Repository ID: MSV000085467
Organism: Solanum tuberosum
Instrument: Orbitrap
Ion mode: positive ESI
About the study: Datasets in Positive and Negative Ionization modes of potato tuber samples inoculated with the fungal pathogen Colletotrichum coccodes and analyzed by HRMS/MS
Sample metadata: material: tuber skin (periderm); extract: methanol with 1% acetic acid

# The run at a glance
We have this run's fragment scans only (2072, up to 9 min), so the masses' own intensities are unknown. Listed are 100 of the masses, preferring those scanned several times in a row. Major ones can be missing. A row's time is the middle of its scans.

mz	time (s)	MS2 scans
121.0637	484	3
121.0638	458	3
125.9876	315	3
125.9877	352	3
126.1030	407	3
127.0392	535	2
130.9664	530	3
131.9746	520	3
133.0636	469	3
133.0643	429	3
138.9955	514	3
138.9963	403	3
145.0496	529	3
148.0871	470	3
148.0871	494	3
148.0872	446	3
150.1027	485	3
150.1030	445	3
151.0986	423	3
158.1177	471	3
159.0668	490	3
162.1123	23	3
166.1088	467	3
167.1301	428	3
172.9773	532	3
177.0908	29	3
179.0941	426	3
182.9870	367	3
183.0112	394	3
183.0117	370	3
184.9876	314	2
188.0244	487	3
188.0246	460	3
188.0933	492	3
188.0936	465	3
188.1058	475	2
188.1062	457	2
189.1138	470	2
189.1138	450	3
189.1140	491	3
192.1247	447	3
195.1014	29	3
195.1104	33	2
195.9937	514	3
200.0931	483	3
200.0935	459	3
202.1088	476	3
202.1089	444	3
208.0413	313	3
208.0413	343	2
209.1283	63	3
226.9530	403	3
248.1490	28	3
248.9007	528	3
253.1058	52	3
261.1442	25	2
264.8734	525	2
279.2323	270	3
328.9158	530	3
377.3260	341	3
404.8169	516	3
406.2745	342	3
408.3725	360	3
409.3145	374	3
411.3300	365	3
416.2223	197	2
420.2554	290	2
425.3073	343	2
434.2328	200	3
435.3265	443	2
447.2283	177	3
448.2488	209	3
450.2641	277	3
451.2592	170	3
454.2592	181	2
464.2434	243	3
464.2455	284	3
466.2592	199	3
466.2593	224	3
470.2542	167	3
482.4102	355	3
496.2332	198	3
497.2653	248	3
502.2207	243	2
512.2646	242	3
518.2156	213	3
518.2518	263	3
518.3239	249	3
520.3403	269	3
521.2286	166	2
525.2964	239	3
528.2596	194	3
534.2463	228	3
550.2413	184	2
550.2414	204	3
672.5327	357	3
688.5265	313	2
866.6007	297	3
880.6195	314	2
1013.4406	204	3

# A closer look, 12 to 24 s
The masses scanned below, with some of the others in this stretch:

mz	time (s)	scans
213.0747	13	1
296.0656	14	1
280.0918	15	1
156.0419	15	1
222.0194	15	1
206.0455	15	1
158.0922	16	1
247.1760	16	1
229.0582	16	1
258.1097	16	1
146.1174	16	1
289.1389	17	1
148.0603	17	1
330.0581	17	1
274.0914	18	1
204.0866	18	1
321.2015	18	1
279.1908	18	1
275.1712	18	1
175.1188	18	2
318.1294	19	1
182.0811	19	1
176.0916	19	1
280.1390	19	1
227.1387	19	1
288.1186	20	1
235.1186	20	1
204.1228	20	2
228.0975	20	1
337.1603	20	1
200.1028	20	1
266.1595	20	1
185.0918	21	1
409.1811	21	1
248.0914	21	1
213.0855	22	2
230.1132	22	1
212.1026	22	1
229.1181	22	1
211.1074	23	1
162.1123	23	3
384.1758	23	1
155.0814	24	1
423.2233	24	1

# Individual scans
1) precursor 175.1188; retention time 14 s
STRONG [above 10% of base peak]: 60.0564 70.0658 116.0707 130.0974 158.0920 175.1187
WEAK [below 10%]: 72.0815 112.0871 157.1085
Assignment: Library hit: Arginine; C6H14N4O2; [M+H]+; N=C(N)NCCCC(N)C(=O)O.
Assigned peaks: 70.0658: C4H8N+ loss of C2H7N3O2 | 72.0815: C4H10N+ loss of C2H5N3O2 | 112.0871: C5H10N3+ loss of CH5NO2 | 116.0707: C5H10NO2+ loss of CH5N3 | 130.0974: C5H12N3O+ loss of CH3NO | 157.1085: C6H13N4O+ loss of H2O | 158.0920: C6H12N3O2+ loss of NH3 | 175.1187: C6H15N4O2+ (precursor)

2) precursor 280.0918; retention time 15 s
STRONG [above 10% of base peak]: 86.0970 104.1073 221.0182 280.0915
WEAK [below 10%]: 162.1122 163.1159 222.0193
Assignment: [M+Na]+ of C8H20NO6P: Glycero-3-phosphocholine, C[N+](C)(C)CCOP(=O)([O-])OCC(O)CO. Estimated probability 0.98. Likely class: Glycerophospholipids.
Assigned peaks: 86.0970: C5H12N+ loss of C3H8NaO6P | 104.1073: C5H14NO+ choline | 221.0182: C5H11NaO6P+ loss of C3H9N | 280.0915: C8H20NNaO6P+ (precursor)
Possible structures for C8H20NO6P [M+Na]+ (probability): Glycero-3-phosphocholine, C[N+](C)(C)CCOP(=O)([O-])OCC(O)CO, p=98% | other, p=2%

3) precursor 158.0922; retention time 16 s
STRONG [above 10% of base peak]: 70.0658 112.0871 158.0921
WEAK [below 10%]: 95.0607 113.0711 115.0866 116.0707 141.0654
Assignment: Comes out with scan 1, and together they fit one molecule, C6H14N4O2, as [M+H]+ there and [M+H-NH3]+ here. That would make the ion C6H12N3O2+.
Assigned peaks: 70.0658: C4H8N+ loss of C2H4N2O2 | 112.0871: C5H10N3+ loss of CH2O2 | 115.0866: C5H11N2O+ loss of HNCO | 141.0654: C6H9N2O2+ loss of NH3 | 158.0921: C6H12N3O2+ (precursor)

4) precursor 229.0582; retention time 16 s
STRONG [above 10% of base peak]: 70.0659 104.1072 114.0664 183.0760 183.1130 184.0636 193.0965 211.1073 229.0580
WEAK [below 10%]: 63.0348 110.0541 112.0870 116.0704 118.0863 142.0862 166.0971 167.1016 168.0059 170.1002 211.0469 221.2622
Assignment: Tentative composition C7H14KN2O4+. This ion alone may not settle the call.

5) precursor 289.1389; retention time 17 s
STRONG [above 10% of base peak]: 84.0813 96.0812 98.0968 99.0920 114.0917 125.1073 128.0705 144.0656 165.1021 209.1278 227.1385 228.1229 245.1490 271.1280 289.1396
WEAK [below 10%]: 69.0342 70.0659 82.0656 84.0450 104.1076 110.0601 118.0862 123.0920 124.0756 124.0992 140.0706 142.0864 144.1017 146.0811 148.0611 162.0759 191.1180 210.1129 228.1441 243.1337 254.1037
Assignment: Tentative composition C12H21N2O6+. Estimated probability 0.63.
Assigned peaks: 69.0342: C4H5O+ | 70.0659: C4H8N+ | 82.0656: C5H8N+ | 84.0450: C4H6NO+ | 84.0813: C5H10N+ | 96.0812: C6H10N+ loss of C6H11NO6 | 98.0968: C6H12N+ loss of C6H9NO6 | 99.0920: C5H11N2+ loss of C7H10O6 | 104.1076: C5H14NO+ loss of C7H7NO5 | 110.0601: C6H8NO+ loss of C6H13NO5 | 114.0917: C6H12NO+ loss of C6H9NO5 | 118.0862: C5H12NO2+ loss of C7H9NO4 | 123.0920: C7H11N2+ loss of C5H10O6 | 125.1073: C7H13N2+ loss of C5H8O6 | 128.0705: C6H10NO2+ loss of C6H11NO4 | 140.0706: C7H10NO2+ loss of C5H11NO4 | 142.0864: C7H12NO2+ loss of C5H9NO4 | 144.0656: C6H10NO3+ loss of C6H11NO3 | 144.1017: C7H14NO2+ loss of C5H7NO4 | 146.0811: C6H12NO3+ loss of C6H9NO3 | 148.0611: C5H10NO4+ loss of C7H11NO2 | 165.1021: C9H13N2O+ loss of C3H8O5 | 191.1180: C11H15N2O+ | 209.1278: C11H17N2O2+ loss of CH4O4 | 210.1129: C11H16NO3+ loss of CH5NO3 | 227.1385: C11H19N2O3+ loss of CH2O3 | 228.1229: C11H18NO4+ loss of CH3NO2 | 243.1337: C11H19N2O4+ loss of CH2O2 | 245.1490: C11H21N2O4+ loss of CO2 | 271.1280: C12H19N2O5+ loss of H2O | 289.1396: C12H21N2O6+ (precursor)

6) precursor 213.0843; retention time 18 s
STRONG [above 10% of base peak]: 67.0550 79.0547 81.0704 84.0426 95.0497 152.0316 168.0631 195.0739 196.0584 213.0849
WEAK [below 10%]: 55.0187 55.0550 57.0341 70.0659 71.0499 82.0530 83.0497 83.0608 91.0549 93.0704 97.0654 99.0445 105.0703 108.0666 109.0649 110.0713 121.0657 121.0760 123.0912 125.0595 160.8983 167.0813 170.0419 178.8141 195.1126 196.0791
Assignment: [M+Na]+ of C7H14N2O4; best candidate, uncertain: n5-(2-hydroxyethyl)-l-glutamine, NC(CCC(=O)NCCO)C(=O)O. This ion alone may not settle the call. Estimated probability 0.57.
Assigned peaks: 55.0187: C3H3O+ loss of C4H11N2NaO3 | 55.0550: C4H7+ loss of C3H7N2NaO4 | 67.0550: C5H7+ loss of C2H7N2NaO4 | 70.0659: C4H8N+ loss of C3H6NNaO4 | 71.0499: C4H7O+ loss of C3H7N2NaO3 | 79.0547: C6H7+ | 81.0704: C6H9+ loss of CH5N2NaO4 | 83.0497: C5H7O+ loss of C2H7N2NaO3 | 83.0608: C4H7N2+ loss of C3H7NaO4 | 84.0426: C2H7NNaO+ loss of C5H7NO3 | 91.0549: C7H7+ | 93.0704: C7H9+ | 95.0497: C6H7O+ | 97.0654: C6H9O+ loss of CH5N2NaO3 | 99.0445: C5H7O2+ loss of C2H7N2NaO2 | 108.0666: C3H10NO3+ loss of C4H4NNaO | 109.0649: C7H9O+ | 121.0760: C7H9N2+ | 125.0595: C7H9O2+ | 152.0316: C5H7NNaO3+ loss of C2H7NO | 168.0631: C6H11NNaO3+ loss of CH3NO | 170.0419: C5H9NNaO4+ loss of C2H5N | 195.0739: C7H12N2NaO3+ loss of H2O | 196.0584: C7H11NNaO4+ loss of NH3 | 213.0849: C7H14N2NaO4+ (precursor)

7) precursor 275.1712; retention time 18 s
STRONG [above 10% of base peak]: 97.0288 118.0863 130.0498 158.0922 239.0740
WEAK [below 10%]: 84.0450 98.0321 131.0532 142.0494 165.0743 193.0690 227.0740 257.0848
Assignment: Fragments with one fitting formula: 130.0498 C5H8NO3+, 118.0863 C5H12NO2+. Formula: undetermined. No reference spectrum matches.

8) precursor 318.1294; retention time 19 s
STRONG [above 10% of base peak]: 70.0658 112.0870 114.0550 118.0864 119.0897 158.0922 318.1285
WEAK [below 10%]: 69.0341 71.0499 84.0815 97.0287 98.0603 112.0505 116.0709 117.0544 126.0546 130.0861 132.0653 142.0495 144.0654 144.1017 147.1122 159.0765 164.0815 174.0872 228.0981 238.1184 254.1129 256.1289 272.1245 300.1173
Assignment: Candidate ion formulas, none certain: C12H20N3O7+, score 0.81; C16H20N3O2S+, score 0.17. Top candidate: [M+H]+ of C12H19N3O7. Under C12H20N3O7+: fragment formulas: 272.1245 C11H18N3O5+, 256.1289 C11H18N3O4+, 228.0981 C9H14N3O4+, 158.0922 C6H12N3O2+, 144.1017 C7H14NO2+, 144.0654 C6H10NO3+, 118.0864 C5H12NO2+, 116.0709 C5H10NO2+, 114.0550 C5H8NO2+, 112.0870 C5H10N3+, 97.0287 C5H5O2+, 84.0815 C5H10N+, 71.0499 C4H7O+, 70.0658 C4H8N+. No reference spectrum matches.

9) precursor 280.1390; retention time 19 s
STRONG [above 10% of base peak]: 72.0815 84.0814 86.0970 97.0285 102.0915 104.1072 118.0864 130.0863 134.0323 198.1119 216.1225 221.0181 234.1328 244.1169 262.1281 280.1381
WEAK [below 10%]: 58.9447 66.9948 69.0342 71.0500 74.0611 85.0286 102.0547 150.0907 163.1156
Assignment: C11H22NO7+; most likely C11H21NO7 as [M+H]+. No structure assigned. Estimated probability 0.95.
Assigned peaks: 69.0342: C4H5O+ | 71.0500: C4H7O+ | 72.0815: C4H10N+ | 74.0611: C3H8NO+ | 84.0814: C5H10N+ loss of C6H12O7 | 85.0286: C4H5O2+ loss of C7H17NO5 | 86.0970: C5H12N+ loss of C6H10O7 | 97.0285: C5H5O2+ | 102.0547: C4H8NO2+ loss of C7H14O5 | 102.0915: C5H12NO+ loss of C6H10O6 | 104.1072: C5H14NO+ loss of C6H8O6 | 118.0864: C5H12NO2+ loss of C6H10O5 | 130.0863: C6H12NO2+ loss of C5H10O5 | 150.0907: C9H12NO+ | 198.1119: C10H16NO3+ | 216.1225: C10H18NO4+ loss of CH2O2 + H2O | 234.1328: C10H20NO5+ loss of CH2O2 | 244.1169: C11H18NO5+ loss of 2 H2O | 262.1281: C11H20NO6+ loss of H2O | 280.1381: C11H22NO7+ (precursor)
Possible structures for C11H21NO7 [M+H]+ (probability): CC(C)C(NCC(=O)C(O)C(O)C(O)CO)C(=O)O, p=12% | N-(1-Deoxy-1-fructosyl)valine, CC(C)C(NCC1(O)OC(CO)C(O)C1O)C(=O)O, p=8% | N-(1-deoxy-fructopyranos-1-yl)-valine betaine, CC(C)C(NCC1(O)OCC(O)C(O)C1O)C(=O)O, p=6% | CC(C)C(NC(C=O)C(O)C(O)C(O)CO)C(=O)O, p=5% | other, p=69%

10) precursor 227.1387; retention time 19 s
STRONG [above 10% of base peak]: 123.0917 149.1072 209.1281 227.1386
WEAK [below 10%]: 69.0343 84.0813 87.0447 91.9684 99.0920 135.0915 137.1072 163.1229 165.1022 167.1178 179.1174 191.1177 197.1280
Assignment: The ion is C11H19N2O3+. Estimated probability 0.98.
Assigned peaks: 84.0813: C5H10N+ loss of C6H9NO3 | 87.0447: C4H7O2+ loss of C7H12N2O | 99.0920: C5H11N2+ loss of C6H8O3 | 123.0917: C7H11N2+ loss of C4H8O3 | 135.0915: C8H11N2+ loss of C3H8O3 | 149.1072: C9H13N2+ loss of C2H6O3 | 163.1229: C10H15N2+ loss of CH2O2 + H2O | 167.1178: C9H15N2O+ loss of C2H4O2 | 179.1174: C10H15N2O+ loss of CH4O2 | 191.1177: C11H15N2O+ loss of 2 H2O | 197.1280: C10H17N2O2+ loss of CH2O | 209.1281: C11H17N2O2+ loss of H2O | 227.1386: C11H19N2O3+ (precursor)

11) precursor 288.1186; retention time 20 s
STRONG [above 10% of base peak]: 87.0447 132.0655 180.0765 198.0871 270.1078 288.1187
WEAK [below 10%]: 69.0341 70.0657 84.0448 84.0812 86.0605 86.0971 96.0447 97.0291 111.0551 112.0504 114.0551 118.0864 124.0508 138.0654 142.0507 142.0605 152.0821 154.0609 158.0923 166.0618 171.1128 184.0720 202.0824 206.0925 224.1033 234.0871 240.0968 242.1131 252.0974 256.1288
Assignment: C11H18N3O6+; most likely C11H17N3O6 as [M+H]+. No structure assigned. Estimated probability 0.83.
Assigned peaks: 69.0341: C4H5O+ | 70.0657: C4H8N+ | 84.0448: C4H6NO+ | 84.0812: C5H10N+ | 86.0605: C4H8NO+ | 86.0971: C5H12N+ | 87.0447: C4H7O2+ | 96.0447: C5H6NO+ loss of C6H12N2O5 | 97.0291: C5H5O2+ loss of C6H13N3O4 | 111.0551: C5H7N2O+ loss of C6H11NO5 | 112.0504: C4H6N3O+ loss of C7H12O5 | 114.0551: C5H8NO2+ loss of C6H10N2O4 | 118.0864: C5H12NO2+ loss of C6H6N2O4 | 124.0508: C5H6N3O+ loss of C6H12O5 | 132.0655: C5H10NO3+ loss of C6H8N2O3 | 138.0654: C6H8N3O+ loss of C5H10O5 | 142.0507: C6H8NO3+ loss of C5H10N2O3 | 142.0605: C5H8N3O2+ loss of C6H10O4 | 152.0821: C7H10N3O+ loss of C4H8O5 | 154.0609: C6H8N3O2+ loss of C5H10O4 | 158.0923: C6H12N3O2+ loss of C5H6O4 | 166.0618: C7H8N3O2+ loss of C4H10O4 | 171.1128: C8H15N2O2+ loss of C3H3NO4 | 180.0765: C8H10N3O2+ loss of C3H8O4 | 184.0720: C7H10N3O3+ loss of C4H8O3 | 198.0871: C8H12N3O3+ loss of C3H6O3 | 202.0824: C7H12N3O4+ loss of C4H6O2 | 206.0925: C10H12N3O2+ | 224.1033: C10H14N3O3+ loss of CH2O2 + H2O | 234.0871: C11H12N3O3+ loss of 3 H2O | 240.0968: C10H14N3O4+ loss of CH4O2 | 242.1131: C10H16N3O4+ loss of CH2O2 | 252.0974: C11H14N3O4+ loss of 2 H2O | 270.1078: C11H16N3O5+ loss of H2O | 288.1187: C11H18N3O6+ (precursor)

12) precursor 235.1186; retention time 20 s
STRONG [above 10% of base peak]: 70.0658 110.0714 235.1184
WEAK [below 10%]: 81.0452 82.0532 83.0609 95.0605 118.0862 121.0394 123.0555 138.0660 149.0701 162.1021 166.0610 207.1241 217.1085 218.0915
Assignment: The ion is C11H15N4O2+. Estimated probability 1.00.
Assigned peaks: 70.0658: C4H8N+ loss of C7H7N3O2 | 83.0609: C4H7N2+ loss of C7H8N2O2 | 110.0714: C5H8N3+ loss of C6H7NO2 | 118.0862: C5H12NO2+ loss of C6H3N3 | 138.0660: C6H8N3O+ loss of C5H7NO | 162.1021: C9H12N3+ loss of C2H3NO2 | 166.0610: C7H8N3O2+ loss of C4H7N | 207.1241: C10H15N4O+ loss of CO | 217.1085: C11H13N4O+ loss of H2O | 235.1184: C11H15N4O2+ (precursor)

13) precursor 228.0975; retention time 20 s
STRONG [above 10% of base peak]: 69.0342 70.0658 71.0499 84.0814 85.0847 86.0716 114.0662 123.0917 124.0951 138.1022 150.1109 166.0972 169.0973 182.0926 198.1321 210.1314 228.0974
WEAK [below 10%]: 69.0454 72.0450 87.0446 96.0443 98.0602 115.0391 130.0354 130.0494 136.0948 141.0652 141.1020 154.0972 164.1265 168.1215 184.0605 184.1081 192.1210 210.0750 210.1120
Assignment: C9H14N3O4+; most likely C9H13N3O4 as [M+H]+. No structure assigned. Estimated probability 0.82.
Assigned peaks: 69.0342: C4H5O+ loss of C5H9N3O3 | 69.0454: C3H5N2+ loss of C6H9NO4 | 70.0658: C4H8N+ loss of C5H6N2O4 | 71.0499: C4H7O+ loss of C5H7N3O3 | 84.0814: C5H10N+ loss of C4H4N2O4 | 86.0716: C3H8N3+ loss of C6H6O4 | 87.0446: C4H7O2+ loss of C5H7N3O2 | 98.0602: C5H8NO+ loss of C4H6N2O3 | 114.0662: C4H8N3O+ loss of C5H6O3 | 115.0391: C5H7O3+ loss of C4H7N3O | 123.0917: C7H11N2+ loss of C2H3NO4 | 130.0494: C5H8NO3+ loss of C4H6N2O | 138.1022: C7H12N3+ loss of C2H2O4 | 141.1020: C7H13N2O+ loss of C2HNO3 | 154.0972: C7H12N3O+ loss of C2H2O3 | 166.0972: C8H12N3O+ loss of CH2O3 | 169.0973: C8H13N2O2+ loss of CHNO2 | 182.0926: C8H12N3O2+ loss of CH2O2 | 184.1081: C8H14N3O2+ loss of CO2 | 228.0974: C9H14N3O4+ (precursor)

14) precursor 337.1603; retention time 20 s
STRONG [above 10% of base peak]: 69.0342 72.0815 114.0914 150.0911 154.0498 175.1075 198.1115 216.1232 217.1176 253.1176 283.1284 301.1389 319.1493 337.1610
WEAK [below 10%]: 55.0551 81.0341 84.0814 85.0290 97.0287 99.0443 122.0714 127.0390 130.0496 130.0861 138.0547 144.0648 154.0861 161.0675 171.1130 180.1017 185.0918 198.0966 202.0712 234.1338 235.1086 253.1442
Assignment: C13H25N2O8+; most likely C13H24N2O8 as [M+H]+. No structure assigned. Estimated probability 0.95. Likely class: Carboxylic acids and derivatives.
Assigned peaks: 69.0342: C4H5O+ | 72.0815: C4H10N+ | 81.0341: C5H5O+ | 84.0814: C5H10N+ | 85.0290: C4H5O2+ | 97.0287: C5H5O2+ | 114.0914: C6H12NO+ | 127.0390: C6H7O3+ | 130.0861: C6H12NO2+ | 138.0547: C7H8NO2+ | 150.0911: C9H12NO+ | 154.0498: C7H8NO3+ | 154.0861: C8H12NO2+ loss of C5H13NO6 | 175.1075: C7H15N2O3+ loss of C6H10O5 | 180.1017: C10H14NO2+ | 185.0918: C8H13N2O3+ loss of C5H12O5 | 198.1115: C10H16NO3+ loss of C3H9NO5 | 202.0712: C8H12NO5+ loss of C5H13NO3 | 216.1232: C10H18NO4+ loss of C3H7NO4 | 217.1176: C9H17N2O4+ loss of C4H8O4 | 234.1338: C10H20NO5+ loss of C3H5NO3 | 253.1176: C12H17N2O4+ | 283.1284: C13H19N2O5+ loss of 3 H2O | 301.1389: C13H21N2O6+ loss of 2 H2O | 319.1493: C13H23N2O7+ loss of H2O | 337.1610: C13H25N2O8+ (precursor)

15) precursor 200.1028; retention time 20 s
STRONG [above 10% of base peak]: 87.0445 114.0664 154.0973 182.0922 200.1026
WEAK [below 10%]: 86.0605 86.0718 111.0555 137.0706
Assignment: The ion is C8H14N3O3+. Estimated probability 1.00.
Assigned peaks: 86.0605: C4H8NO+ loss of C4H6N2O2 | 86.0718: C3H8N3+ loss of C5H6O3 | 87.0445: C4H7O2+ loss of C4H7N3O | 111.0555: C5H7N2O+ loss of C3H7NO2 | 114.0664: C4H8N3O+ loss of C4H6O2 | 137.0706: C7H9N2O+ loss of CH5NO2 | 154.0973: C7H12N3O+ loss of CH2O2 | 182.0922: C8H12N3O2+ loss of H2O | 200.1026: C8H14N3O3+ (precursor)

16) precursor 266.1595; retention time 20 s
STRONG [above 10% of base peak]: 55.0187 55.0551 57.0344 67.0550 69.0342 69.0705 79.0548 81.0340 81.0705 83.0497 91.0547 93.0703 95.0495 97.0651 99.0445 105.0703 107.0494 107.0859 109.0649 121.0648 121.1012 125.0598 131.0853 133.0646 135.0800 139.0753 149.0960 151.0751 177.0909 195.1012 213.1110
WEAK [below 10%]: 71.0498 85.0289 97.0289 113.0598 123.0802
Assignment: C11H24NO6+; most likely C11H20O6 as [M+NH4]+. No structure assigned. Estimated probability 0.96.
Assigned peaks: 55.0187: C3H3O+ | 55.0551: C4H7+ | 57.0344: C3H5O+ | 67.0550: C5H7+ | 69.0342: C4H5O+ | 69.0705: C5H9+ loss of C6H15NO6 | 71.0498: C4H7O+ loss of C7H17NO5 | 79.0548: C6H7+ | 81.0340: C5H5O+ | 81.0705: C6H9+ | 83.0497: C5H7O+ | 85.0289: C4H5O2+ | 91.0547: C7H7+ | 93.0703: C7H9+ | 95.0495: C6H7O+ | 97.0289: C5H5O2+ | 97.0651: C6H9O+ | 99.0445: C5H7O2+ | 105.0703: C8H9+ | 107.0494: C7H7O+ | 107.0859: C8H11+ | 109.0649: C7H9O+ | 113.0598: C6H9O2+ | 121.0648: C8H9O+ | 121.1012: C9H13+ | 123.0802: C8H11O+ | 125.0598: C7H9O2+ | 131.0853: C10H11+ | 133.0646: C9H9O+ | 135.0800: C9H11O+ | 139.0753: C8H11O2+ | 149.0960: C10H13O+ | 151.0751: C9H11O2+ | 177.0909: C11H13O2+ | 195.1012: C11H15O3+

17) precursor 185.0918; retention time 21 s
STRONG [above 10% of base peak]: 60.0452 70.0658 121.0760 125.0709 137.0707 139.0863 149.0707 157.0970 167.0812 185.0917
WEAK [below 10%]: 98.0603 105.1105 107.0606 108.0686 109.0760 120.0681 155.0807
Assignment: C8H13N2O3+; most likely C8H12N2O3 as [M+H]+. No structure assigned. Estimated probability 0.75.
Assigned peaks: 60.0452: C2H6NO+ loss of C6H7NO2 | 70.0658: C4H8N+ loss of C4H5NO3 | 98.0603: C5H8NO+ loss of C3H5NO2 | 120.0681: C7H8N2+• | 121.0760: C7H9N2+ loss of CH2O2 + H2O | 125.0709: C6H9N2O+ loss of C2H4O2 | 137.0707: C7H9N2O+ loss of CH4O2 | 139.0863: C7H11N2O+ loss of CH2O2 | 149.0707: C8H9N2O+ loss of 2 H2O | 157.0970: C7H13N2O2+ loss of CO | 167.0812: C8H11N2O2+ loss of H2O | 185.0917: C8H13N2O3+ (precursor)
Possible structures for C8H12N2O3 [M+H]+ (probability): O=C1NC(CO)C(=O)N2CCCC12, p=32% | 3-[3-(hydroxymethyl)pyrazin-2-yl]propane-1,2-diol, OCc1nccnc1CC(O)CO, p=3% | other, p=65%

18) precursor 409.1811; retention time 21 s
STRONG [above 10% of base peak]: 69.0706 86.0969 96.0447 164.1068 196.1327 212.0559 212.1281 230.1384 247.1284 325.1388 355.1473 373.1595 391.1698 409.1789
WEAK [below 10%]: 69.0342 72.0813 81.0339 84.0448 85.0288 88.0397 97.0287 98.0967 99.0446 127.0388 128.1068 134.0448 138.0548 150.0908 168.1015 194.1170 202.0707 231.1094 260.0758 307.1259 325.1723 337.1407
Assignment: C16H29N2O10+; most likely C16H28N2O10 as [M+H]+. No structure assigned. Estimated probability 0.97.
Assigned peaks: 69.0342: C4H5O+ | 69.0706: C5H9+ | 72.0813: C4H10N+ | 81.0339: C5H5O+ | 85.0288: C4H5O2+ | 86.0969: C5H12N+ | 96.0447: C5H6NO+ | 97.0287: C5H5O2+ | 98.0967: C6H12N+ | 99.0446: C5H7O2+ | 128.1068: C7H14NO+ | 150.0908: C9H12NO+ | 164.1068: C10H14NO+ | 168.1015: C9H14NO2+ | 194.1170: C11H16NO2+ | 196.1327: C11H18NO2+ | 202.0707: C8H12NO5+ | 212.0559: C9H10NO5+ | 212.1281: C11H18NO3+ loss of C5H11NO7 | 230.1384: C11H20NO4+ loss of C5H9NO6 | 247.1284: C10H19N2O5+ loss of C6H10O5 | 260.0758: C10H14NO7+ loss of C6H15NO3 | 325.1388: C15H21N2O6+ | 337.1407: C16H21N2O6+ | 373.1595: C16H25N2O8+ loss of 2 H2O | 391.1698: C16H27N2O9+ loss of H2O | 409.1789: C16H29N2O10+ (precursor)
Possible structures for C16H28N2O10 [M+H]+ (probability): N-(1-deoxyfructos-1-yl)-isoleucyl-aspartate, CCC(C)C(NCC1(O)OCC(O)C(O)C1O)C(=O)NC(CC(=O)O)C(=O)O, p=24% | CC(C)CC(NCC(=O)C(O)C(O)C(O)CO)C(=O)NC(CC(=O)O)C(=O)O (in silico), p=4% | other, p=72%

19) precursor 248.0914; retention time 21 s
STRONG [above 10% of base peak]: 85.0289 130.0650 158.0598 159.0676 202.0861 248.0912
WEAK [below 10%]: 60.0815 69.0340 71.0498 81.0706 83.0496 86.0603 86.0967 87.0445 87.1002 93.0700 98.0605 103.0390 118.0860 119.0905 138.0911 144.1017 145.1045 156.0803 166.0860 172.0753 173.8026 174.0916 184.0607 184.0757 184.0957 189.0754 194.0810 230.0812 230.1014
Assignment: C13H14NO4+; most likely C13H13NO4 as [M+H]+. No structure assigned. Estimated probability 0.98.
Assigned peaks: 85.0289: C4H5O2+ loss of C9H9NO2 | 86.0603: C4H8NO+ loss of C9H6O3 | 87.0445: C4H7O2+ loss of C9H7NO2 | 98.0605: C5H8NO+ loss of C8H6O3 | 103.0390: C4H7O3+ loss of C9H7NO | 130.0650: C9H8N+ loss of C4H6O4 | 158.0598: C10H8NO+ loss of C3H6O3 | 159.0676: C10H9NO+• | 166.0860: C9H12NO2+ loss of C4H2O2 | 172.0753: C11H10NO+ loss of C2H4O3 | 184.0757: C12H10NO+ loss of CH2O2 + H2O | 194.0810: C10H12NO3+ loss of C3H2O | 202.0861: C12H12NO2+ loss of CH2O2 | 230.0812: C13H12NO3+ loss of H2O | 248.0912: C13H14NO4+ (precursor)

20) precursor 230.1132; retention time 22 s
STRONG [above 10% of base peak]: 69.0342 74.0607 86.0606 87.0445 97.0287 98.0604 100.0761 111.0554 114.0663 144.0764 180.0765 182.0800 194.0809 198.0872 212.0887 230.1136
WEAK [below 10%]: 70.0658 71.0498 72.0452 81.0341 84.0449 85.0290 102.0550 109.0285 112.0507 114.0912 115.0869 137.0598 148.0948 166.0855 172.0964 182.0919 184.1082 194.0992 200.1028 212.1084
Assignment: C9H16N3O4+; most likely C9H15N3O4 as [M+H]+. No structure assigned. Estimated probability 0.83.
Assigned peaks: 69.0342: C4H5O+ loss of C5H11N3O3 | 70.0658: C4H8N+ loss of C5H8N2O4 | 71.0498: C4H7O+ loss of C5H9N3O3 | 72.0452: C3H6NO+ loss of C6H10N2O3 | 74.0607: C3H8NO+ loss of C6H8N2O3 | 81.0341: C5H5O+ loss of C4H11N3O3 | 84.0449: C4H6NO+ loss of C5H10N2O3 | 85.0290: C4H5O2+ loss of C5H11N3O2 | 86.0606: C4H8NO+ loss of C5H8N2O3 | 87.0445: C4H7O2+ loss of C5H9N3O2 | 97.0287: C5H5O2+ loss of C4H11N3O2 | 98.0604: C5H8NO+ loss of C4H8N2O3 | 100.0761: C5H10NO+ loss of C4H6N2O3 | 102.0550: C4H8NO2+ loss of C5H8N2O2 | 109.0285: C6H5O2+ loss of C3H11N3O2 | 111.0554: C5H7N2O+ loss of C4H9NO3 | 112.0507: C4H6N3O+ loss of C5H10O3 | 114.0663: C4H8N3O+ loss of C5H8O3 | 114.0912: C6H12NO+ loss of C3H4N2O3 | 115.0869: C5H11N2O+ loss of C4H5NO3 | 137.0598: C8H9O2+ loss of CH7N3O2 | 144.0764: C5H10N3O2+ loss of C4H6O2 | 172.0964: C8H14NO3+ loss of CH2N2O | 180.0765: C8H10N3O2+ | 182.0919: C8H12N3O2+ loss of CH4O2 | 184.1082: C8H14N3O2+ loss of CH2O2 | 198.0872: C8H12N3O3+ loss of CH4O | 200.1028: C8H14N3O3+ loss of CH2O | 230.1136: C9H16N3O4+ (precursor)

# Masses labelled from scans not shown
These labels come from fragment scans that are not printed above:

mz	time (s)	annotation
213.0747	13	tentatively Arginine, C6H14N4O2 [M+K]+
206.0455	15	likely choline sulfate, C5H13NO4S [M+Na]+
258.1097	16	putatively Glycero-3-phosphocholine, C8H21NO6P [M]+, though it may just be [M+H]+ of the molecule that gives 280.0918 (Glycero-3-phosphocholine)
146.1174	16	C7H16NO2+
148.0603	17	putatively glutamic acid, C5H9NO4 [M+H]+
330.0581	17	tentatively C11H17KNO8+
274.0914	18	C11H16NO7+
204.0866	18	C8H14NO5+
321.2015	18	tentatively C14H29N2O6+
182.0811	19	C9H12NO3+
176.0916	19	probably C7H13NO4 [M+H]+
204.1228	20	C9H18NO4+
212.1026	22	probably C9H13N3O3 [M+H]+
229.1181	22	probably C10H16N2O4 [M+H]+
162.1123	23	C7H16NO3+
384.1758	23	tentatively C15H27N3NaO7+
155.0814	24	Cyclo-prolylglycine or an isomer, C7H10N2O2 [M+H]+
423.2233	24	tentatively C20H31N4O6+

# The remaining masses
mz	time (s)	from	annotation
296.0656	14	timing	probably [M+K]+ of the molecule that gives 280.0918 (Glycero-3-phosphocholine)
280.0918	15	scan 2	Glycero-3-phosphocholine, C8H20NO6P [M+Na]+
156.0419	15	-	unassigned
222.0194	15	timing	probably [M+K]+ of the molecule that gives 206.0455 (likely choline sulfate)
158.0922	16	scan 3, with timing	probably [M+H-NH3]+ of the molecule that gives 175.1188 (putatively Arginine)
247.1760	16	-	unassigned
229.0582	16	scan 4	tentatively C7H14KN2O4+
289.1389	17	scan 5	tentatively C12H21N2O6+
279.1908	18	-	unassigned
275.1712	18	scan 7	unassigned
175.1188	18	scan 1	putatively Arginine, C6H14N4O2 [M+H]+
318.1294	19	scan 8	unassigned
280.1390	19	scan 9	probably C11H21NO7 [M+H]+
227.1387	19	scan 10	C11H19N2O3+
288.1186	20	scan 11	probably C11H17N3O6 [M+H]+
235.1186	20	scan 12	C11H15N4O2+
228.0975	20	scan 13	probably C9H13N3O4 [M+H]+
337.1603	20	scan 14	probably C13H24N2O8 [M+H]+
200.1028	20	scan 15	C8H14N3O3+
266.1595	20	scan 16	probably C11H20O6 [M+NH4]+
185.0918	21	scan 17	probably C8H12N2O3 [M+H]+
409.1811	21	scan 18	probably C16H28N2O10 [M+H]+
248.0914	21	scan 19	probably C13H13NO4 [M+H]+
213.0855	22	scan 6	tentatively n5-(2-hydroxyethyl)-l-glutamine, C7H14N2O4 [M+Na]+
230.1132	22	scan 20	probably C9H15N3O4 [M+H]+
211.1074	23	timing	probably [M+H-H2O]+ of the molecule that gives 229.1181 (C10H16N2O4)

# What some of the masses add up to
- At 15 s, 2 masses probably come from one molecule, Glycero-3-phosphocholine (C8H20NO6P): 280.0918 [M+Na]+ and 296.0656 [M+K]+.
- At 15 s, 2 masses probably come from one molecule, likely choline sulfate (C5H13NO4S): 206.0455 [M+Na]+ and 222.0194 [M+K]+.
- At 18 s, 2 masses probably come from one molecule, putatively Arginine (C6H14N4O2): 175.1188 [M+H]+ and 158.0922 [M+H-NH3]+.
- At 22 s, 2 masses probably come from one molecule, C10H16N2O4: 229.1181 [M+H]+ and 211.1074 [M+H-H2O]+.